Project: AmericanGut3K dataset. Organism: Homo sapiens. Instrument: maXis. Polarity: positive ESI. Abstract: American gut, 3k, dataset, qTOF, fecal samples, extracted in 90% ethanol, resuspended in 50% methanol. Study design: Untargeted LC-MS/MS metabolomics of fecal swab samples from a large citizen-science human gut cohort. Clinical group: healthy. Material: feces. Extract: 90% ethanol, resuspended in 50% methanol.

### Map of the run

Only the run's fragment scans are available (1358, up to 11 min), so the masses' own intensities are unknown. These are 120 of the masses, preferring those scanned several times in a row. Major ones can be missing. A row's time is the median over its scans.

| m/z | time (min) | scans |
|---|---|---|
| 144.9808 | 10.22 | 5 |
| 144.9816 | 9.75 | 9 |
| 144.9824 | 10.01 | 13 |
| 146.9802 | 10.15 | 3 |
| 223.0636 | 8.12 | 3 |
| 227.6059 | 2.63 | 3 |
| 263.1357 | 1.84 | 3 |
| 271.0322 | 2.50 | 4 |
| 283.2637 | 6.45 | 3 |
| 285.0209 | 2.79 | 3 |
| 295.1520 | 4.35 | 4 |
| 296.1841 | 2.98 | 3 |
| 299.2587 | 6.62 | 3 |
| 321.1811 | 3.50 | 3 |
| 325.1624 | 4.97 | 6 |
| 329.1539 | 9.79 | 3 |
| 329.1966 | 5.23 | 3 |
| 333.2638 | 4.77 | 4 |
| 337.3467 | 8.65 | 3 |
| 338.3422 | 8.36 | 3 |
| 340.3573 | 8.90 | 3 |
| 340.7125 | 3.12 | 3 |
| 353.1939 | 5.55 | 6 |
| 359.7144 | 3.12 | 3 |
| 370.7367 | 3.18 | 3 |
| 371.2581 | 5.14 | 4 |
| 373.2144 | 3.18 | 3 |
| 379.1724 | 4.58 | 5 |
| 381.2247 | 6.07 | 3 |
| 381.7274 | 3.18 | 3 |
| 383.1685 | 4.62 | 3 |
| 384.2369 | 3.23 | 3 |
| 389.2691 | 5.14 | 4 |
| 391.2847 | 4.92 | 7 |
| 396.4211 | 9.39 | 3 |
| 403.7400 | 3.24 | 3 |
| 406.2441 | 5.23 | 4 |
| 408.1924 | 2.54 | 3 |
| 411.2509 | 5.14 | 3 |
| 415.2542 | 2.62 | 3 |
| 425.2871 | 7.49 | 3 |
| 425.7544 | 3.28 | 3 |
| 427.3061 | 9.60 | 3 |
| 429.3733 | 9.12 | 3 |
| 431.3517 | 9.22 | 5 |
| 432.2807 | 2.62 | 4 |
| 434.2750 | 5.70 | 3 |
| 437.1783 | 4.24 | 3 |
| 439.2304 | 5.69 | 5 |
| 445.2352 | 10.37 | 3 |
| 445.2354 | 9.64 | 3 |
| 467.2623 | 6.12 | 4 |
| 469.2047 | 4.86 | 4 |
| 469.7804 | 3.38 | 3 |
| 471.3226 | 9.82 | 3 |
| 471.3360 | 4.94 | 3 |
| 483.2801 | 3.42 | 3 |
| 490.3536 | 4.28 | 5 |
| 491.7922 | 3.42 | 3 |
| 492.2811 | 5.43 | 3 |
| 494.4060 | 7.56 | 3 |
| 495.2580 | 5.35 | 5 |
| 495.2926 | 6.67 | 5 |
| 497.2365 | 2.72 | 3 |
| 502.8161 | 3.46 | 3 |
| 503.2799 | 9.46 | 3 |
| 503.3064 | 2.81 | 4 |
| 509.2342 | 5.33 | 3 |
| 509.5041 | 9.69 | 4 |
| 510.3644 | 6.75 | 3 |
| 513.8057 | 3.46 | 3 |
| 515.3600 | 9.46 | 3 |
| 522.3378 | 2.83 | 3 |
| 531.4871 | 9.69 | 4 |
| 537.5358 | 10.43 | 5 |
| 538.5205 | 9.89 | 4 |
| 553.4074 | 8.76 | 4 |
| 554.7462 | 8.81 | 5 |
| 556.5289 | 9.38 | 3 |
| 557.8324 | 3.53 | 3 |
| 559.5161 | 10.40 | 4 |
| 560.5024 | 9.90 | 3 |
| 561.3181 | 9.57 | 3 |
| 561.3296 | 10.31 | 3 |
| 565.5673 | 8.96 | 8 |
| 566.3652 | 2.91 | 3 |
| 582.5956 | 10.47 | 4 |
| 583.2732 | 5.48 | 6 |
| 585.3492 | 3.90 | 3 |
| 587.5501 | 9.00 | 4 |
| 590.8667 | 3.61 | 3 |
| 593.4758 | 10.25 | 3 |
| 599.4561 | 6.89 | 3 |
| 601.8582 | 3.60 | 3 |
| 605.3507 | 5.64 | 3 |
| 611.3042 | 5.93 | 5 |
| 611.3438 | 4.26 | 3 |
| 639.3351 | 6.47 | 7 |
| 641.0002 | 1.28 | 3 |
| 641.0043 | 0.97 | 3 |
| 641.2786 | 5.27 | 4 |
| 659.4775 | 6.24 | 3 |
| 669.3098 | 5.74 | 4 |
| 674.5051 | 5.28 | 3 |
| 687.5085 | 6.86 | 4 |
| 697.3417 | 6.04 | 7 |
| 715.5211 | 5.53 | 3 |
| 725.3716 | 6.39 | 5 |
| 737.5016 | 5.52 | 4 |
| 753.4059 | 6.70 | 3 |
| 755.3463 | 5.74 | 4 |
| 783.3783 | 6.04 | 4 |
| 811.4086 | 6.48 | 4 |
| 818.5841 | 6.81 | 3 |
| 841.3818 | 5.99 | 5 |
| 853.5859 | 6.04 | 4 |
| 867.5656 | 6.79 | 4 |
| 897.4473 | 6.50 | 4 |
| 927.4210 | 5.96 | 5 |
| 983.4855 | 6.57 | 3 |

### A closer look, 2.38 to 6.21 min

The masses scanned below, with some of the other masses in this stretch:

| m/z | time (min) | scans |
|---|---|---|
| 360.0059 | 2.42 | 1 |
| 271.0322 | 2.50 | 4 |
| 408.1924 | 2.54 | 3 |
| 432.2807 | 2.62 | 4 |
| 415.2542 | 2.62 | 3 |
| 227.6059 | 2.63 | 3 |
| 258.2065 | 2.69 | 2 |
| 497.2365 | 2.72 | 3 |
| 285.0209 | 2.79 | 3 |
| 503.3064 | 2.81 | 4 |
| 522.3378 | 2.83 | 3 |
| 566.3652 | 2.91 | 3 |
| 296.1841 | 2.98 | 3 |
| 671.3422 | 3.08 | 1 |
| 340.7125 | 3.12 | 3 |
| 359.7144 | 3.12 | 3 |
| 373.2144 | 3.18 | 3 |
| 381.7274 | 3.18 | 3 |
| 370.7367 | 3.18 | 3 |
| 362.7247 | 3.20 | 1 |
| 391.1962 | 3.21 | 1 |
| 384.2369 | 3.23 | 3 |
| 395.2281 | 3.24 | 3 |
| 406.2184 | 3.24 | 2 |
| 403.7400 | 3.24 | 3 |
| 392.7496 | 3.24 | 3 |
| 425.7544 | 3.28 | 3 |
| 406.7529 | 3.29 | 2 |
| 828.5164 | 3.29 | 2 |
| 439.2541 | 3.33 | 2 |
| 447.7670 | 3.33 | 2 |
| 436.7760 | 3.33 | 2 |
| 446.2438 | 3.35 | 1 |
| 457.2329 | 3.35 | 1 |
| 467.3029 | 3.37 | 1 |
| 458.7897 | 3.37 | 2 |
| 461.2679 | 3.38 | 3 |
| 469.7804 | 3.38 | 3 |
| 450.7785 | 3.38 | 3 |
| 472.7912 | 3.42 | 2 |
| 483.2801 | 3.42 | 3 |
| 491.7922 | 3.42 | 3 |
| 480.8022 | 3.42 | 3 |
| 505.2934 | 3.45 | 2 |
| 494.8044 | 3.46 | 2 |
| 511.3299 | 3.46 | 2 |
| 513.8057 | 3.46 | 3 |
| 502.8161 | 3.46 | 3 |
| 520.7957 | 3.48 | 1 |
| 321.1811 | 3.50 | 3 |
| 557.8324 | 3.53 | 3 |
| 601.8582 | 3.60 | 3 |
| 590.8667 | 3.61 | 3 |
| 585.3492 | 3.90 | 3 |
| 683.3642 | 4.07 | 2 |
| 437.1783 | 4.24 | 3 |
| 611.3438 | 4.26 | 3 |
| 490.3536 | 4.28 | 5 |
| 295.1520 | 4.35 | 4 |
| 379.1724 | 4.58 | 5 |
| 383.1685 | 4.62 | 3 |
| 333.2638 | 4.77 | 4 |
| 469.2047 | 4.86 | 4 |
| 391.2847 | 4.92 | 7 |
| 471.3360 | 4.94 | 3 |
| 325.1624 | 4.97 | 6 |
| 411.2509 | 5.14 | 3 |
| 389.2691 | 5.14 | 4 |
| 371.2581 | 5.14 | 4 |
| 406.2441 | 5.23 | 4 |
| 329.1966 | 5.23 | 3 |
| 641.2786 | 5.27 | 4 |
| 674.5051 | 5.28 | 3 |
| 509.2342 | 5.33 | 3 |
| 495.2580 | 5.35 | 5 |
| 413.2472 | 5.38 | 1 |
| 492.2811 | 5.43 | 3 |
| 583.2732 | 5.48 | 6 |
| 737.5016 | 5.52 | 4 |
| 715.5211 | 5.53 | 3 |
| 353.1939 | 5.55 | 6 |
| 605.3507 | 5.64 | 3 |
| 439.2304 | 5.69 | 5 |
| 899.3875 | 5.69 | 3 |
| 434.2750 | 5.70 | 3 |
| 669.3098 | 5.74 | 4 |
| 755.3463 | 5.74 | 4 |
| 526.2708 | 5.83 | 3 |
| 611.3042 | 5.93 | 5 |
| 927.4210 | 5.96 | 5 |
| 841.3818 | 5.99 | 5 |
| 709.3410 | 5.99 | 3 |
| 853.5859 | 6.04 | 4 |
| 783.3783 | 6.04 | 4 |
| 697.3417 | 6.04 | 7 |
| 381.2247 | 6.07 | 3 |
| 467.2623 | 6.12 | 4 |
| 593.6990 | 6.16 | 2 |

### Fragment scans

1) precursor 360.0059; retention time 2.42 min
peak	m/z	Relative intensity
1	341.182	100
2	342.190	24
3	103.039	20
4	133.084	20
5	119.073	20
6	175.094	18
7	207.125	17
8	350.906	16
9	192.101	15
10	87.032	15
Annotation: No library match. Formula: undetermined. Fragments with one fitting formula: 103.039 C4H7O3+.

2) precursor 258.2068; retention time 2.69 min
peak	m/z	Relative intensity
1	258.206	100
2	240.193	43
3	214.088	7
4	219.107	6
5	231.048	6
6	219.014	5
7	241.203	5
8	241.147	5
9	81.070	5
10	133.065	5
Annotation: Likely formula C14H27NO3 ([M+H]+, ion C14H28NO3+).

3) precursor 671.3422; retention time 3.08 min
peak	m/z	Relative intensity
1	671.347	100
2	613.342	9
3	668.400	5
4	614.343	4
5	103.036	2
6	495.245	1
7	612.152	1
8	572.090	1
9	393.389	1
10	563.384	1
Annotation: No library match. Formula: undetermined.

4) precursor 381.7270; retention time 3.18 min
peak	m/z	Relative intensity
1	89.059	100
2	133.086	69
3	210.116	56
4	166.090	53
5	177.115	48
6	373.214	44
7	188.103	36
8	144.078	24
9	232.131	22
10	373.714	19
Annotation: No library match. Formula: undetermined. Fragments with one fitting formula: 133.086 C6H13O3+, 89.059 C4H9O2+. Commonly read as 133.086 (polyethylene glycol unit), 89.059 (polyethylene glycol unit), though other structures fit.

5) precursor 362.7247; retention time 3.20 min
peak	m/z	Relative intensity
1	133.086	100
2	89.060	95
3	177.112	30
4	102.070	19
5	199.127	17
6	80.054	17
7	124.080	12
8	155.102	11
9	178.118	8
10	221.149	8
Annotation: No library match. Formula: undetermined. Fragments with one fitting formula: 89.060 C4H9O2+. Commonly read as 89.060 (polyethylene glycol unit), though other structures fit.

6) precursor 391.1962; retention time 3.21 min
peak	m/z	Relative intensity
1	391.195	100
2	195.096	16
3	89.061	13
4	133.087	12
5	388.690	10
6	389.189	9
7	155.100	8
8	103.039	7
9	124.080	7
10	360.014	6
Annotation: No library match. Formula: undetermined. Fragments with one fitting formula: 103.039 C4H7O3+.

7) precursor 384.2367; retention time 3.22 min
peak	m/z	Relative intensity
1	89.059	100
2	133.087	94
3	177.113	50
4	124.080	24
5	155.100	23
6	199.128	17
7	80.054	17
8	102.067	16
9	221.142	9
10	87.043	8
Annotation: Likely formula C20H33NO6 ([M+H]+, ion C20H34NO6+). This scan alone may not settle the call.

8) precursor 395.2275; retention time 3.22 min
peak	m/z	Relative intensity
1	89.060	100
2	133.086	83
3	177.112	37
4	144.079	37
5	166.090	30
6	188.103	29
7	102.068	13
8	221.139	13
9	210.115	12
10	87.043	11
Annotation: Tentative composition C18H35O9+. Another ion of the same compound would help confirm this.

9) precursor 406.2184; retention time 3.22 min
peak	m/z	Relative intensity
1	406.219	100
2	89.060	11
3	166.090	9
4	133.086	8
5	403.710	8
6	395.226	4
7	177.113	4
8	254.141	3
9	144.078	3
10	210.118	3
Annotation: Comes out with scan 7, and together they fit one molecule, C20H33NO6, as [M+H]+ there and [M+Na]+ here. Without that clue: Likely magnesium adduct ion: MgC16H35N4O4Cl+.

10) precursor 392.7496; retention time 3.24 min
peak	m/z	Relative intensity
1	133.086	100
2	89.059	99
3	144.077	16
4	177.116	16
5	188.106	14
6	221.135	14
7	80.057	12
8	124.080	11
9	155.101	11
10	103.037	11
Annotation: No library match. Formula: undetermined. Fragments with one fitting formula: 133.086 C6H13O3+, 89.059 C4H9O2+. Commonly read as 133.086 (polyethylene glycol unit), 89.059 (polyethylene glycol unit), though other structures fit.

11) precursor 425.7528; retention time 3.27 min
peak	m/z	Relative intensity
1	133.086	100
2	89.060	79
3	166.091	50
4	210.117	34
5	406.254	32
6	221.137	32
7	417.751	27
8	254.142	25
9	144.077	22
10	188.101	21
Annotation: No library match. Formula: undetermined. Fragments with one fitting formula: 133.086 C6H13O3+, 89.060 C4H9O2+. Commonly read as 133.086 (polyethylene glycol unit), 89.060 (polyethylene glycol unit), though other structures fit.

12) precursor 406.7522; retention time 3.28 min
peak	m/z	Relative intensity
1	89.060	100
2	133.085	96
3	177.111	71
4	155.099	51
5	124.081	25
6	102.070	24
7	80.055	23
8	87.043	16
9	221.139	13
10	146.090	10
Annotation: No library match. Formula: undetermined. Fragments with one fitting formula: 89.060 C4H9O2+, 87.043 C4H7O2+. Commonly read as 89.060 (polyethylene glycol unit), though other structures fit.

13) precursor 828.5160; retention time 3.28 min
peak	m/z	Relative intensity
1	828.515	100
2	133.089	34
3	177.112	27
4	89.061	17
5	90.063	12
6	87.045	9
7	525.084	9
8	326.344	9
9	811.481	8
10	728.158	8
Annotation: Tentative composition C36H78NO19+.

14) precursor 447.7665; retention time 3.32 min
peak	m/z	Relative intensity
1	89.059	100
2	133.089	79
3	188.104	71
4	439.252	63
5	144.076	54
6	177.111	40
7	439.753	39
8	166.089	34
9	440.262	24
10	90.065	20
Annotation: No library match. Formula: undetermined. Fragments with one fitting formula: 144.076 C5H10N3O2+, 89.059 C4H9O2+. Commonly read as 89.059 (polyethylene glycol unit), though other structures fit.

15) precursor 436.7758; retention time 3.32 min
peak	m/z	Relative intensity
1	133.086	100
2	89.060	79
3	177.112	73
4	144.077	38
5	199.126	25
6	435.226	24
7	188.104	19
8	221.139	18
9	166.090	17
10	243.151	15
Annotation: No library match. Formula: undetermined. Fragments with one fitting formula: 89.060 C4H9O2+. Commonly read as 89.060 (polyethylene glycol unit), though other structures fit.

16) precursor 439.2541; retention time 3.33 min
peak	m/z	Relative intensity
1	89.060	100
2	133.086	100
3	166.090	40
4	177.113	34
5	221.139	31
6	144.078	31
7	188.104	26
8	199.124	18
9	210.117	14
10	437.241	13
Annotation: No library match. Formula: undetermined. Fragments with one fitting formula: 133.086 C6H13O3+, 89.060 C4H9O2+. Commonly read as 133.086 (polyethylene glycol unit), 89.060 (polyethylene glycol unit), though other structures fit.

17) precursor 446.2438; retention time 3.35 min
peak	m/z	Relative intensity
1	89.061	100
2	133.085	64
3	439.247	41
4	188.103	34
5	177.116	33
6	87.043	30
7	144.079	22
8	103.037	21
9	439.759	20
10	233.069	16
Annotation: Likely magnesium adduct ion: MgC14H38N4O10+.

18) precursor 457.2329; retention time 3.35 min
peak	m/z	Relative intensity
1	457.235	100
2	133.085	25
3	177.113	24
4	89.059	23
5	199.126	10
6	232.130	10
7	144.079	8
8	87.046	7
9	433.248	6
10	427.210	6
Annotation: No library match. Formula: undetermined. Fragments with one fitting formula: 89.059 C4H9O2+. Commonly read as 89.059 (polyethylene glycol unit), though other structures fit.

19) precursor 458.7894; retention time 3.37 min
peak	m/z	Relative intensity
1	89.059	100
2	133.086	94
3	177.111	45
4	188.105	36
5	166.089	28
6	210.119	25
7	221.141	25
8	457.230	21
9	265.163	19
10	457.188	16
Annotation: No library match. Formula: undetermined. Fragments with one fitting formula: 133.086 C6H13O3+, 89.059 C4H9O2+. Commonly read as 133.086 (polyethylene glycol unit), 89.059 (polyethylene glycol unit), though other structures fit.

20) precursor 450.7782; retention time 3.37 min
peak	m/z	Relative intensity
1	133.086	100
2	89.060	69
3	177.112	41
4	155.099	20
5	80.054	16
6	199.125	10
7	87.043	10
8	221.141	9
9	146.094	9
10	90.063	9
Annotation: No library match. Formula: undetermined. Fragments with one fitting formula: 133.086 C6H13O3+, 89.060 C4H9O2+, 87.043 C4H7O2+. Commonly read as 133.086 (polyethylene glycol unit), 89.060 (polyethylene glycol unit), though other structures fit.

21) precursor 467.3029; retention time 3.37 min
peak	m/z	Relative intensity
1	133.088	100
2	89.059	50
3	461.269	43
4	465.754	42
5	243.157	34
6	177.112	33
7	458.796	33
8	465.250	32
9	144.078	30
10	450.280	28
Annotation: Tentative composition C26H43O7+. This scan alone may not settle the call. Much of the strong signal is not assigned to this ion.

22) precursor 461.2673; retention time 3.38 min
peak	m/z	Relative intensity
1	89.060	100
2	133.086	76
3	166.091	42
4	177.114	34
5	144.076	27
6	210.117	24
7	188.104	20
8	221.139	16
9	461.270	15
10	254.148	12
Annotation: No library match. Formula: undetermined. Fragments with one fitting formula: 133.086 C6H13O3+, 89.060 C4H9O2+. Commonly read as 133.086 (polyethylene glycol unit), 89.060 (polyethylene glycol unit), though other structures fit.

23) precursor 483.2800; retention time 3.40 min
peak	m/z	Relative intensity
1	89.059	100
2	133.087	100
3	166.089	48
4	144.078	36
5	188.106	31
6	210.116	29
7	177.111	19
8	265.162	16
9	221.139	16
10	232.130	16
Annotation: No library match. Formula: undetermined. Fragments with one fitting formula: 89.059 C4H9O2+. Commonly read as 89.059 (polyethylene glycol unit), though other structures fit.

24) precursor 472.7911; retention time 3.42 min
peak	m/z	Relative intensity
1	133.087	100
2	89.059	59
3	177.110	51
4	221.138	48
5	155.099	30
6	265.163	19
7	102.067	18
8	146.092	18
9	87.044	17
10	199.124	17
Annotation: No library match. Formula: undetermined. Fragments with one fitting formula: 133.087 C6H13O3+, 89.059 C4H9O2+, 87.044 C4H7O2+. Commonly read as 133.087 (polyethylene glycol unit), 89.059 (polyethylene glycol unit), though other structures fit.

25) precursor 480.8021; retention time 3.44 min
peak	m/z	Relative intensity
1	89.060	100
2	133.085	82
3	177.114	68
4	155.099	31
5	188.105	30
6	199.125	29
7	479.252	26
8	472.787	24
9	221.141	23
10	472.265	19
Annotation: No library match. Formula: undetermined. Fragments with one fitting formula: 89.060 C4H9O2+. Commonly read as 89.060 (polyethylene glycol unit), though other structures fit.

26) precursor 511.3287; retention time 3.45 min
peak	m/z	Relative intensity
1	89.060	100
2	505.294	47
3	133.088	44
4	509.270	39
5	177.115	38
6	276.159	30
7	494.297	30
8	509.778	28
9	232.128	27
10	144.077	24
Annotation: Tentative composition C28H47O8+. This scan alone may not settle the call. Much of the strong signal is not assigned to this ion.

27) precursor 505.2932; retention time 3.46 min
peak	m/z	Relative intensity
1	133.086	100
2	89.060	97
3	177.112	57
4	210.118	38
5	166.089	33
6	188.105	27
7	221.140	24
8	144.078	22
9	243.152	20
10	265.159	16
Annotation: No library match. Formula: undetermined. Fragments with one fitting formula: 133.086 C6H13O3+, 89.060 C4H9O2+. Commonly read as 133.086 (polyethylene glycol unit), 89.060 (polyethylene glycol unit), though other structures fit.

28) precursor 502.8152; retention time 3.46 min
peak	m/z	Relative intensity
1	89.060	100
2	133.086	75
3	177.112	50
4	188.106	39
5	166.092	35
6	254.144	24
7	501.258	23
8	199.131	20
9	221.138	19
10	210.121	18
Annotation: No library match. Formula: undetermined. Fragments with one fitting formula: 89.060 C4H9O2+. Commonly read as 89.060 (polyethylene glycol unit), though other structures fit.

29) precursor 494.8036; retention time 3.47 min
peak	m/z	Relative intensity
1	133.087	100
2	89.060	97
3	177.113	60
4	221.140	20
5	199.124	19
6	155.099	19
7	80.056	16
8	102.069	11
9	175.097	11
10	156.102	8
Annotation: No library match. Formula: undetermined. Fragments with one fitting formula: 89.060 C4H9O2+. Commonly read as 89.060 (polyethylene glycol unit), though other structures fit.

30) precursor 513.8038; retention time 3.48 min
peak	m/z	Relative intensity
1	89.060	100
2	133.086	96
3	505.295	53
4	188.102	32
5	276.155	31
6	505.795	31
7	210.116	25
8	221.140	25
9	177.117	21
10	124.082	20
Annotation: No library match. Formula: undetermined. Fragments with one fitting formula: 89.060 C4H9O2+. Commonly read as 89.060 (polyethylene glycol unit), though other structures fit.

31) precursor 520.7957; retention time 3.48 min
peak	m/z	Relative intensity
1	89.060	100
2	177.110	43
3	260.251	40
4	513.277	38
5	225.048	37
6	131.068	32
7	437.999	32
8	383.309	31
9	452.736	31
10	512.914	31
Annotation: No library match. Formula: undetermined. Fragments with one fitting formula: 89.060 C4H9O2+. Commonly read as 89.060 (polyethylene glycol unit), though other structures fit.

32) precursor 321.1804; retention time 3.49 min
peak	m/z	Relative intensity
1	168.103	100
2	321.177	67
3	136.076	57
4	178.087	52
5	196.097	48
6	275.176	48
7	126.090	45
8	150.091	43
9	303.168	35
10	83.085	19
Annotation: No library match. Formula: undetermined. Precursor loses H2O to 303.168, CH2O2 to 275.176. Fragments with one fitting formula: 168.103 C9H14NO2+, 136.076 C8H10NO+, 83.085 C6H11+. Commonly read as 136.076 (tyrosine immonium), though other structures fit.

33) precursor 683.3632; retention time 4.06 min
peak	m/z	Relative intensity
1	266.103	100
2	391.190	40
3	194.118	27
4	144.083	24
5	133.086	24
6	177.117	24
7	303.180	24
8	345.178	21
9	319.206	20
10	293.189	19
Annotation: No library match. Formula: undetermined. Fragments with one fitting formula: 133.086 C6H13O3+. Commonly read as 133.086 (polyethylene glycol unit), though other structures fit.

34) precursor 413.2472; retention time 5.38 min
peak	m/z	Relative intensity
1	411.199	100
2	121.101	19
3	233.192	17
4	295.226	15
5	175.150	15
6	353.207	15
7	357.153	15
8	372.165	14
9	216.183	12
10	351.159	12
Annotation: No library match. Formula: undetermined. Fragments with one fitting formula: 121.101 C9H13+.

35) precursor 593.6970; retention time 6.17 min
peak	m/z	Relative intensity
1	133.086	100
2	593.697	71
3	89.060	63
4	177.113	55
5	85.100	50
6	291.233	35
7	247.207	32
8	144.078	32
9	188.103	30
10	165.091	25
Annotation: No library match. Formula: undetermined. Fragments with one fitting formula: 165.091 C10H13O2+, 133.086 C6H13O3+, 89.060 C4H9O2+, 85.100 C6H13+. Commonly read as 133.086 (polyethylene glycol unit), 89.060 (polyethylene glycol unit), though other structures fit.

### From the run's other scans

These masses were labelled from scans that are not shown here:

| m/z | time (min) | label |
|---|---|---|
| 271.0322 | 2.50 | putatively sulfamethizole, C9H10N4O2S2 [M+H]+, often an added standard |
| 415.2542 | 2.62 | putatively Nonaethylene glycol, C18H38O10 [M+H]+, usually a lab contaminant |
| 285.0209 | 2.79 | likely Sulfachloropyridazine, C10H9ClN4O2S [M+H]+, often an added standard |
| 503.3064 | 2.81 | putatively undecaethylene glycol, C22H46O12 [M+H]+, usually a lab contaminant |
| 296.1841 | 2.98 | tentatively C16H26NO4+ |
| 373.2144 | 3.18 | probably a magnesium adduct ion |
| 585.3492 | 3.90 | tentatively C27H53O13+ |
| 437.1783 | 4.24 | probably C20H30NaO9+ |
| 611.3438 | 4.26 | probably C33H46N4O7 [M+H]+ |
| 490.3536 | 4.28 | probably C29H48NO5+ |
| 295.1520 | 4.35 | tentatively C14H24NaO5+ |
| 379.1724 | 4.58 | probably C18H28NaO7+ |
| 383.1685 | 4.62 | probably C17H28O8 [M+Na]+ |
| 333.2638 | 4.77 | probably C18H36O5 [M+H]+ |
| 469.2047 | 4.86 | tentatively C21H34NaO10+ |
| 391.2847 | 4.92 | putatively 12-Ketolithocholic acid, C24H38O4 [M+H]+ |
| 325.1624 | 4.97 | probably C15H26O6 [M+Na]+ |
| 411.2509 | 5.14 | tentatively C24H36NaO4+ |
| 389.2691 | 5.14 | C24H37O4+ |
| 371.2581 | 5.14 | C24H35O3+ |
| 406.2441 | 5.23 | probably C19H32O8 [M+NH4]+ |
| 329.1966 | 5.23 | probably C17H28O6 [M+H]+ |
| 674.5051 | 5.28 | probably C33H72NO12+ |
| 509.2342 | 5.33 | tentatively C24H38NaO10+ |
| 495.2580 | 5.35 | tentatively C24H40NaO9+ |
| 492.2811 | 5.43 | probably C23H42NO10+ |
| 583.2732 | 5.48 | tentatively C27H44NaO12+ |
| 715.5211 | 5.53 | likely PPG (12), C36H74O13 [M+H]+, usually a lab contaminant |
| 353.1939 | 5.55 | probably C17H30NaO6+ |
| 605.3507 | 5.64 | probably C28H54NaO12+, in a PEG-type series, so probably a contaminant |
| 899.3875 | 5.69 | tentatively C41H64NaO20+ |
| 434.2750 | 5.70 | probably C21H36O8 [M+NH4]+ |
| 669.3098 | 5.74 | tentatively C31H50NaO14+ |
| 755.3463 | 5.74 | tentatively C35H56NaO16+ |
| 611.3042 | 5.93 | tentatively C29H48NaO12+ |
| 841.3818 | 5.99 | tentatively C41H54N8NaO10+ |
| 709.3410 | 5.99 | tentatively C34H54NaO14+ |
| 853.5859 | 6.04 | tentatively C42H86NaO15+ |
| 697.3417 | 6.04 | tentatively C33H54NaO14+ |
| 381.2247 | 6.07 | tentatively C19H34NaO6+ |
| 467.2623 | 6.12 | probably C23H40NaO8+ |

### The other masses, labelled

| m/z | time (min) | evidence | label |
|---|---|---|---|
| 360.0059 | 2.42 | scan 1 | unassigned |
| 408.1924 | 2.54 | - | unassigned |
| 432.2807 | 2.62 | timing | probably [M+NH4]+ of the molecule that gives 415.2542 (putatively Nonaethylene glycol), usually a lab contaminant |
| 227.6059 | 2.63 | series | probably an ethoxylated polymer, one of a series with steps of C2H4O |
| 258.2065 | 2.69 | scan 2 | probably C14H27NO3 [M+H]+ |
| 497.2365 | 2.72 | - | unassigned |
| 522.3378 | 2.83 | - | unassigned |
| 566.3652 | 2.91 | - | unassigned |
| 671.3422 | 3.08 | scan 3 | unassigned |
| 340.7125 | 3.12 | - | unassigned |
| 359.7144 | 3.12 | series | probably an ethoxylated polymer, one of a series with steps of C2H4O |
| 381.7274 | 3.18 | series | probably an ethoxylated polymer, one of a series with steps of C2H4O |
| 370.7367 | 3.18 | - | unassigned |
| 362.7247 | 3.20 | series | probably an ethoxylated polymer, one of a series with steps of C2H4O |
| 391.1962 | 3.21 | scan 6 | unassigned |
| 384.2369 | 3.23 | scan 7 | probably C20H33NO6 [M+H]+ |
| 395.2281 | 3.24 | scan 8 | tentatively C18H35O9+, in a PEG-type series, so probably a contaminant |
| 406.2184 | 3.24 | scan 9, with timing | probably [M+Na]+ of the molecule that gives 384.2369 (C20H33NO6) |
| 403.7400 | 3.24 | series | probably an ethoxylated polymer, one of a series with steps of C2H4O |
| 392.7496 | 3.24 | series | probably an ethoxylated polymer, one of a series with steps of C2H4O |
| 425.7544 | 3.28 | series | probably an ethoxylated polymer, one of a series with steps of C2H4O |
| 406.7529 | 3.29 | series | probably an ethoxylated polymer, one of a series with steps of C2H4O |
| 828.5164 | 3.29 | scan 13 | tentatively C36H78NO19+ |
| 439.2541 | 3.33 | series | probably an ethoxylated polymer, one of a series with steps of C2H4O |
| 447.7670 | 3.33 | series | probably an ethoxylated polymer, one of a series with steps of C2H4O |
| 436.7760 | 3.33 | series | probably an ethoxylated polymer, one of a series with steps of C2H4O |
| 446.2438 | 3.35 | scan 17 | probably a magnesium adduct ion |
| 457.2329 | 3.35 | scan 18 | unassigned |
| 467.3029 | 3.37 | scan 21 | tentatively C26H43O7+ (the spectrum may be mixed) |
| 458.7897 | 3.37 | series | probably an ethoxylated polymer, one of a series with steps of C2H4O |
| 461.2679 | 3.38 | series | probably an ethoxylated polymer, one of a series with steps of C2H4O |
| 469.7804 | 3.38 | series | probably an ethoxylated polymer, one of a series with steps of C2H4O |
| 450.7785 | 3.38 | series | probably an ethoxylated polymer, one of a series with steps of C2H4O |
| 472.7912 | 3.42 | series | probably an ethoxylated polymer, one of a series with steps of C2H4O |
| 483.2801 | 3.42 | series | probably an ethoxylated polymer, one of a series with steps of C2H4O |
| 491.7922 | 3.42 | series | probably an ethoxylated polymer, one of a series with steps of C2H4O |
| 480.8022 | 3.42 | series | probably an ethoxylated polymer, one of a series with steps of C2H4O |
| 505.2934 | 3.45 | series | probably an ethoxylated polymer, one of a series with steps of C2H4O |
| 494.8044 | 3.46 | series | probably an ethoxylated polymer, one of a series with steps of C2H4O |
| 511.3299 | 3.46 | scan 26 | tentatively C28H47O8+ (the spectrum may be mixed) |
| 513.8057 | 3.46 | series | probably an ethoxylated polymer, one of a series with steps of C2H4O |
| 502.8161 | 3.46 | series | probably an ethoxylated polymer, one of a series with steps of C2H4O |
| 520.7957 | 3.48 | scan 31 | unassigned |
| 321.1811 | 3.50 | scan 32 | unassigned |
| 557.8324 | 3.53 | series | probably an ethoxylated polymer, one of a series with steps of C2H4O |
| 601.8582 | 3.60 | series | probably an ethoxylated polymer, one of a series with steps of C2H4O |
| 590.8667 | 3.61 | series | probably an ethoxylated polymer, one of a series with steps of C2H4O |
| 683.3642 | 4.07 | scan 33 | unassigned |
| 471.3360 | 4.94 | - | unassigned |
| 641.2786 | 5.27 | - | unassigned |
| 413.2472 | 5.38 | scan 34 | unassigned |
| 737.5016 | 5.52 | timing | probably [M+Na]+ of the molecule that gives 715.5211 (likely PPG (12)), usually a lab contaminant |
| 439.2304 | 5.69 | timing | probably [M+Na]+ of the molecule that gives 434.2750 (C21H36O8) |
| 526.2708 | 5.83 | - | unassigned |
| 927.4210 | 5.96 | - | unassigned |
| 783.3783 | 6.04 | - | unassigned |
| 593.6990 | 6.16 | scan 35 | unassigned |

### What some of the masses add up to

- At 2.62 min, 2 masses probably come from one molecule, putatively Nonaethylene glycol (C18H38O10), usually a lab contaminant: 415.2542 [M+H]+ and 432.2807 [M+NH4]+.
- At 3.23 min, 2 masses probably come from one molecule, C20H33NO6: 384.2369 [M+H]+ and 406.2184 [M+Na]+.
- At 5.53 min, 2 masses probably come from one molecule, likely PPG (12) (C36H74O13), usually a lab contaminant: 715.5211 [M+H]+ and 737.5016 [M+Na]+.
- At 5.70 min, 2 masses probably come from one molecule, C21H36O8: 434.2750 [M+NH4]+ and 439.2304 [M+Na]+.